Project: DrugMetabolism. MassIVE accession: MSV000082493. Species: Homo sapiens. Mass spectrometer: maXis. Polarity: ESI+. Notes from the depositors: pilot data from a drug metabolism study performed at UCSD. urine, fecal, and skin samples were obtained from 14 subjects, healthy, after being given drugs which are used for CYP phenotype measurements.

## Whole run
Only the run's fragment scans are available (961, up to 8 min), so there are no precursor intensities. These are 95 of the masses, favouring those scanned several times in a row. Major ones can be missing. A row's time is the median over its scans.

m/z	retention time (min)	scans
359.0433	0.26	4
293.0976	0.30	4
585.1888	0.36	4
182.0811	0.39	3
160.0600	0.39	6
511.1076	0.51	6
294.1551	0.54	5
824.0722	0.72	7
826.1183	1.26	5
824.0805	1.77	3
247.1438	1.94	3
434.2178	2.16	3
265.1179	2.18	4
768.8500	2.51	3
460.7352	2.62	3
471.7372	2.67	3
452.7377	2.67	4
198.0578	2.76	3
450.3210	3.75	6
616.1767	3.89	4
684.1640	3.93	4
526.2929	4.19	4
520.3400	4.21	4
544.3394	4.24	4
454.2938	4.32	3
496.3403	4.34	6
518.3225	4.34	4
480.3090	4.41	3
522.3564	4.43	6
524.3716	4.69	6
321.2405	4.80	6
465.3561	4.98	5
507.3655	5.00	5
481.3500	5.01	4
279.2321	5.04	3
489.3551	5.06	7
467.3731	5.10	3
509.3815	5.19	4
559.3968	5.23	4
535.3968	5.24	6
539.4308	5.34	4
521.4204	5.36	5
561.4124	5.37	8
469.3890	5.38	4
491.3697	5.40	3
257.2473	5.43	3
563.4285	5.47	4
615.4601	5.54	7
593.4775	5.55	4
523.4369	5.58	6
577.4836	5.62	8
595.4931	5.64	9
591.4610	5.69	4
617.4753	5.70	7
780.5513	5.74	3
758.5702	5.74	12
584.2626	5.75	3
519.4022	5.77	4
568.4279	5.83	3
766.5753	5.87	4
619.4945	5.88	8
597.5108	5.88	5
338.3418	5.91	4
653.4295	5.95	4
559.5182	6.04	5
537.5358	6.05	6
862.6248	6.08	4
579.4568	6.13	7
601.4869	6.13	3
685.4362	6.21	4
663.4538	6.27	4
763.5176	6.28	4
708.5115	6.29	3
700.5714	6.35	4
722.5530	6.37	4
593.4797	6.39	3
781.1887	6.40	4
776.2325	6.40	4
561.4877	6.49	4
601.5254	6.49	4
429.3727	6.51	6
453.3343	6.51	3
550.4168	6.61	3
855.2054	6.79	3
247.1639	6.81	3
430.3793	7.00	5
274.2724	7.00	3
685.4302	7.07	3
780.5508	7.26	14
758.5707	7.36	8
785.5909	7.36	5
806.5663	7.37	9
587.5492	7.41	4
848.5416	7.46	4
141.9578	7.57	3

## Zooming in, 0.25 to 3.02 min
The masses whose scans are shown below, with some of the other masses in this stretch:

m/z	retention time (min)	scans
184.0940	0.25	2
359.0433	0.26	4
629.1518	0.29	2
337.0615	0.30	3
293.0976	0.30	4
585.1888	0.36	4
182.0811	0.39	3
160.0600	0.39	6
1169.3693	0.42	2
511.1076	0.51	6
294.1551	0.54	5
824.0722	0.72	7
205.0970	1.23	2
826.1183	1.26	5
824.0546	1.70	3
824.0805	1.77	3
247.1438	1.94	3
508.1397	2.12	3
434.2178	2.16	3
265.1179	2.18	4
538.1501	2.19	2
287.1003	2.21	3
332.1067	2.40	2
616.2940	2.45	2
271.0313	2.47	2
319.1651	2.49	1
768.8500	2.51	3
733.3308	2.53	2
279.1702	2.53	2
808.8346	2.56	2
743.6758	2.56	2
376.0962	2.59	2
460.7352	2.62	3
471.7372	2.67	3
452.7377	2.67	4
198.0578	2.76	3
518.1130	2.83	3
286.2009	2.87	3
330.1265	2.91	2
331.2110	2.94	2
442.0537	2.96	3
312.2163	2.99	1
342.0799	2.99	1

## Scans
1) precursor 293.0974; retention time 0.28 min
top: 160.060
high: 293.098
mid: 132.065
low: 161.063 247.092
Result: Peaks explained: 247.092 C9H15N2O6+, 160.060 C6H10NO4+, 132.065 C5H10NO3+. Neutral formula C10H16N2O8 ([M+H]+); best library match EDTA, SMILES O=C(O)CN(CCN(CC(=O)O)CC(=O)O)CC(=O)O. Class: Organic acids and derivatives / Carboxylic acids and derivatives.

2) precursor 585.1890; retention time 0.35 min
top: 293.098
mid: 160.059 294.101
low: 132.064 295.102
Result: Comes out with scan 1, and together they fit one molecule, C10H16N2O8, as [M+H]+ there and [2M+H]+ here. So this ion is probably C20H33N4O16+.

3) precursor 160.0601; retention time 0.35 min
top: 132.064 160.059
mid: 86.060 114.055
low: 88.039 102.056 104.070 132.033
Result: Fragment formulas: 132.064 C5H10NO3+, 114.055 C5H8NO2+, 88.039 C3H6NO2+, 86.060 C4H8NO+. Ion formula C6H10NO4+; adduct and structure open. Possibly formed in the source. (p = 0.96)

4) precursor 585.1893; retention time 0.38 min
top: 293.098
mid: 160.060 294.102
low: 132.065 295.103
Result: Elutes with scan 1, and together they fit one molecule, C10H16N2O8, as [M+H]+ there and [2M+H]+ here. The ion is then C20H33N4O16+.

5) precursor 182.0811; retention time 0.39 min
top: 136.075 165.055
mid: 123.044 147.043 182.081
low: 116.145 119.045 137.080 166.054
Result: Fragment formulas: 165.055 C9H9O3+, 147.043 C9H7O2+, 136.075 C8H10NO+, 123.044 C7H7O2+. [M+H]+ of Tyrosine (C9H11NO3); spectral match. NC(Cc1ccc(O)cc1)C(=O)O. (Organic acids and derivatives / Carboxylic acids and derivatives)

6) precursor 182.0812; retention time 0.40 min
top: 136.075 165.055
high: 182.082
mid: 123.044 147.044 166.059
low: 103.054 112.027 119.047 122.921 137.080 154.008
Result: Fragments: 165.055 C9H9O3+, 136.075 C8H10NO+. Level 2: Tyrosine | C9H11NO3 | [M+H]+ | NC(Cc1ccc(O)cc1)C(=O)O. (Organic acids and derivatives / Carboxylic acids and derivatives)

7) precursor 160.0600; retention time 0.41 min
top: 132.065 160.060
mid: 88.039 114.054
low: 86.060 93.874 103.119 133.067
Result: Assigned ions: 132.065 C5H10NO3+, 114.054 C5H8NO2+, 88.039 C3H6NO2+. Ion formula C6H10NO4+; adduct and structure open. (p = 0.96)

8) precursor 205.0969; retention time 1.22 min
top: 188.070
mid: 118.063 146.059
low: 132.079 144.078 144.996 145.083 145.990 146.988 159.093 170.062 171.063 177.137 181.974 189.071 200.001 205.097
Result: Neutral losses: H3N (ammonia) to 188.070. [M+H]+, C11H12N2O2, NC(Cc1c[nH]c2ccccc12)C(=O)O, Tryptophan [level 2] The spectrum does not separate it from O=C(O)CNCc1c[nH]c2ccccc12. (Organoheterocyclic compounds / Indoles and derivatives)

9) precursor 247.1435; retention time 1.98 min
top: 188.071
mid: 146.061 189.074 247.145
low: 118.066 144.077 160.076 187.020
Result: Precursor loses C3H9N to 188.071. Ion formula C14H19N2O2+; adduct and structure open. A better scan would help confirm this. (p = 0.95)

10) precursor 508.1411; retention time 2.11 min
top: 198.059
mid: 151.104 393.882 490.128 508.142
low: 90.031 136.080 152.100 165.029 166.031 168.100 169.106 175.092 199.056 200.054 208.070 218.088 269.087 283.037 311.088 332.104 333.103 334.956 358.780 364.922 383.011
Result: C19H21F2N9O4P+ fits the precursor's mass; [M+H]+ of C19H20F2N9O4P. Structure not assigned.

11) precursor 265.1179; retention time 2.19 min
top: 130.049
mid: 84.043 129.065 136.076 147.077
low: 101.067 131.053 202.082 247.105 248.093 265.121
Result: Assigned ions: 136.076 C8H10NO+, 130.049 C5H8NO3+, 129.065 C5H9N2O2+. [M+H]+, C13H16N2O4, NC(=O)CCC(NC(=O)Cc1ccccc1)C(=O)O, Phenylacetylglutamine [level 2]. Belongs to Organic acids and derivatives > Carboxylic acids and derivatives.

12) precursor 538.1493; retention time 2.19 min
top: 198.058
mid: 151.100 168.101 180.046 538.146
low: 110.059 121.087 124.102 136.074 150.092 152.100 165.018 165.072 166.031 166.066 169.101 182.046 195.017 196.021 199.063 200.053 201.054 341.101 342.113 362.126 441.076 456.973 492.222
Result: Fragments: 198.058 C9H12NO2S+, 168.101 C9H14NO2+, 165.072 C10H13S+. Best ion formula, uncertain: C23H28N3O10S+. (p = 0.58)

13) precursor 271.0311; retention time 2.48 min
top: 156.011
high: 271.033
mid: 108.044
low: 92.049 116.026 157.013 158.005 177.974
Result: sulfamethizole, C9H10N4O2S2, [M+H]+, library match (level 2). SMILES c1cc(N)ccc1S(=O)(=O)Nc1nnc(C)s1. Belongs to Benzenoids > Benzene and substituted derivatives.

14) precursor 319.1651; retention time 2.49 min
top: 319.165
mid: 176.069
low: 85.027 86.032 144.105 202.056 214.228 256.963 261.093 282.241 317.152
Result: Best ion formula, uncertain: C17H23N2O4+. A better scan would help confirm this.

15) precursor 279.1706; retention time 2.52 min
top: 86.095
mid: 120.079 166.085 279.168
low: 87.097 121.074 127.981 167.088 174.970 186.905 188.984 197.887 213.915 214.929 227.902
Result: [M+H]+ of C15H22N2O3; a weak lead is H-Ile-Phe, CCC(C)C(N)C(=O)NC(Cc1ccccc1)C(=O)O or something close to it. (p = 0.69). Likely class: Carboxylic acids and derivatives. A better scan would help confirm this.
Structure candidates for C15H22N2O3 [M+H]+, most likely first: H-Ile-Phe, CCC(C)C(N)C(=O)NC(Cc1ccccc1)C(=O)O: 0.26 | H-Leu-Phe-OH, CC(C)CC(N)C(=O)NC(Cc1ccccc1)C(=O)O: 0.16 | other: 0.58

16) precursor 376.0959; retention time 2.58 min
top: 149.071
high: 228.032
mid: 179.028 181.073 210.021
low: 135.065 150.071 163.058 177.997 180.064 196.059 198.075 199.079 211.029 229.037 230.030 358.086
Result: Assigned ions: 228.032 C9H10NO4S+, 210.021 C9H8NO3S+, 149.071 C8H9N2O+. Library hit: COc1ccc2[nH]c(S(=O)Cc3ncc(C(=O)O)c(OC)c3C)nc2c1; C17H17N3O5S; [M+H]+.

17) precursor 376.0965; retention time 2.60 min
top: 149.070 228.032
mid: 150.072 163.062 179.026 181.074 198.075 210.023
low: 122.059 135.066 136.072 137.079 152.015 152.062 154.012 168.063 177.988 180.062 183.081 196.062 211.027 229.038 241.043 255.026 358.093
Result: Assigned product ions: 228.032 C9H10NO4S+, 198.075 C9H12NO4+, 179.026 C8H7N2OS+, 149.070 C8H9N2O+. C17H17N3O5S, [M+H]+, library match (level 2). SMILES COc1ccc2[nH]c(S(=O)Cc3ncc(C(=O)O)c(OC)c3C)nc2c1

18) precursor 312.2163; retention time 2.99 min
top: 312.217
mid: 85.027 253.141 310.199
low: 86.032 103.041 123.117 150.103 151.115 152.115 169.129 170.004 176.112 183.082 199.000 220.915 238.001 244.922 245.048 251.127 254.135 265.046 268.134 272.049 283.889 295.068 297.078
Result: Best ion formula, uncertain: C17H30NO4+.

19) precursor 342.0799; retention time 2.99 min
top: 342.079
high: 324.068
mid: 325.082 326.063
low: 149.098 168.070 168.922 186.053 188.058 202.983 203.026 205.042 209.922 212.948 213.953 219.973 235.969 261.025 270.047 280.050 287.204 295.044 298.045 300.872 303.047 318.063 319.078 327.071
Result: Precursor loses H2O to 324.068. Fragment formulas: 324.068 C18H12ClFN3+, 295.044 C17H9ClFN2+, 270.047 C16H10ClFN+, 203.026 C12H8ClO+. Likely formula C18H13ClFN3O ([M+H]+, ion C18H14ClFN3O+).

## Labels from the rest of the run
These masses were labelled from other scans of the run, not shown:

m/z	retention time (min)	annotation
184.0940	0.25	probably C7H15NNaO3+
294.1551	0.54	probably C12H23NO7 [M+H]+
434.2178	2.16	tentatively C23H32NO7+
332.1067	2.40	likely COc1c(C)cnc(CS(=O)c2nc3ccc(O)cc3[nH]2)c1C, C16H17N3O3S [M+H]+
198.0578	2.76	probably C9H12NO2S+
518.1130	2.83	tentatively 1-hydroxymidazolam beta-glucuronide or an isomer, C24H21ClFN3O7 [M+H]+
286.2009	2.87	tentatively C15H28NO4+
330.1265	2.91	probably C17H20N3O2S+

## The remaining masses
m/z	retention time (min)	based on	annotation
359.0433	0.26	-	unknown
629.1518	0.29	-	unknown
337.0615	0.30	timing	probably [M+2Na-H]+ of the molecule that gives 293.0976 (putatively EDTA), usually a lab contaminant
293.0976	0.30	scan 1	putatively EDTA, C10H16N2O8 [M+H]+, usually a lab contaminant
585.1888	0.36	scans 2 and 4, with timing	probably [2M+H]+ of the molecule that gives 293.0976 (putatively EDTA), usually a lab contaminant
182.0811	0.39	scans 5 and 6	putatively Tyrosine, C9H11NO3 [M+H]+
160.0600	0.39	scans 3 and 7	C6H10NO4+
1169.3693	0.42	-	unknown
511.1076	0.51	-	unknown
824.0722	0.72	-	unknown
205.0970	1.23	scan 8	putatively Tryptophan or an isomer, C11H12N2O2 [M+H]+
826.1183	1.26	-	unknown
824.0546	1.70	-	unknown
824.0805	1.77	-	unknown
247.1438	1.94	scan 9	probably C14H19N2O2+
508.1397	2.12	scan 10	probably C19H20F2N9O4P [M+H]+
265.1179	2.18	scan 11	putatively Phenylacetylglutamine, C13H16N2O4 [M+H]+
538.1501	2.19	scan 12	tentatively C23H28N3O10S+
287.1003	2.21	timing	probably [M+Na]+ of the molecule that gives 265.1179 (putatively Phenylacetylglutamine)
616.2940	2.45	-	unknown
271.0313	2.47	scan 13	putatively sulfamethizole, C9H10N4O2S2 [M+H]+, often an added standard
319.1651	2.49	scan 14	tentatively C17H23N2O4+
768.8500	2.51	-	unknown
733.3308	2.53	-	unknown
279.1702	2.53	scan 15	tentatively H-Ile-Phe or an isomer, C15H22N2O3 [M+H]+
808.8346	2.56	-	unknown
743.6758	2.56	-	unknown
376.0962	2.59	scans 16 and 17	putatively COc1ccc2[nH]c(S(=O)Cc3ncc(C(=O)O)c(OC)c3C)nc2c1, C17H17N3O5S [M+H]+
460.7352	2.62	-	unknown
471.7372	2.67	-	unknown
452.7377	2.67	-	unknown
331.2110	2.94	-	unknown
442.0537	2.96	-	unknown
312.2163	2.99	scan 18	tentatively C17H30NO4+
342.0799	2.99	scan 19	probably C18H13ClFN3O [M+H]+

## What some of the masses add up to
- At 0.30 min, 3 masses probably come from one molecule, putatively EDTA (C10H16N2O8), usually a lab contaminant: 293.0976 [M+H]+, 337.0615 [M+2Na-H]+ and 585.1888 [2M+H]+.
- At 2.18 min, 2 masses probably come from one molecule, putatively Phenylacetylglutamine (C13H16N2O4): 265.1179 [M+H]+ and 287.1003 [M+Na]+.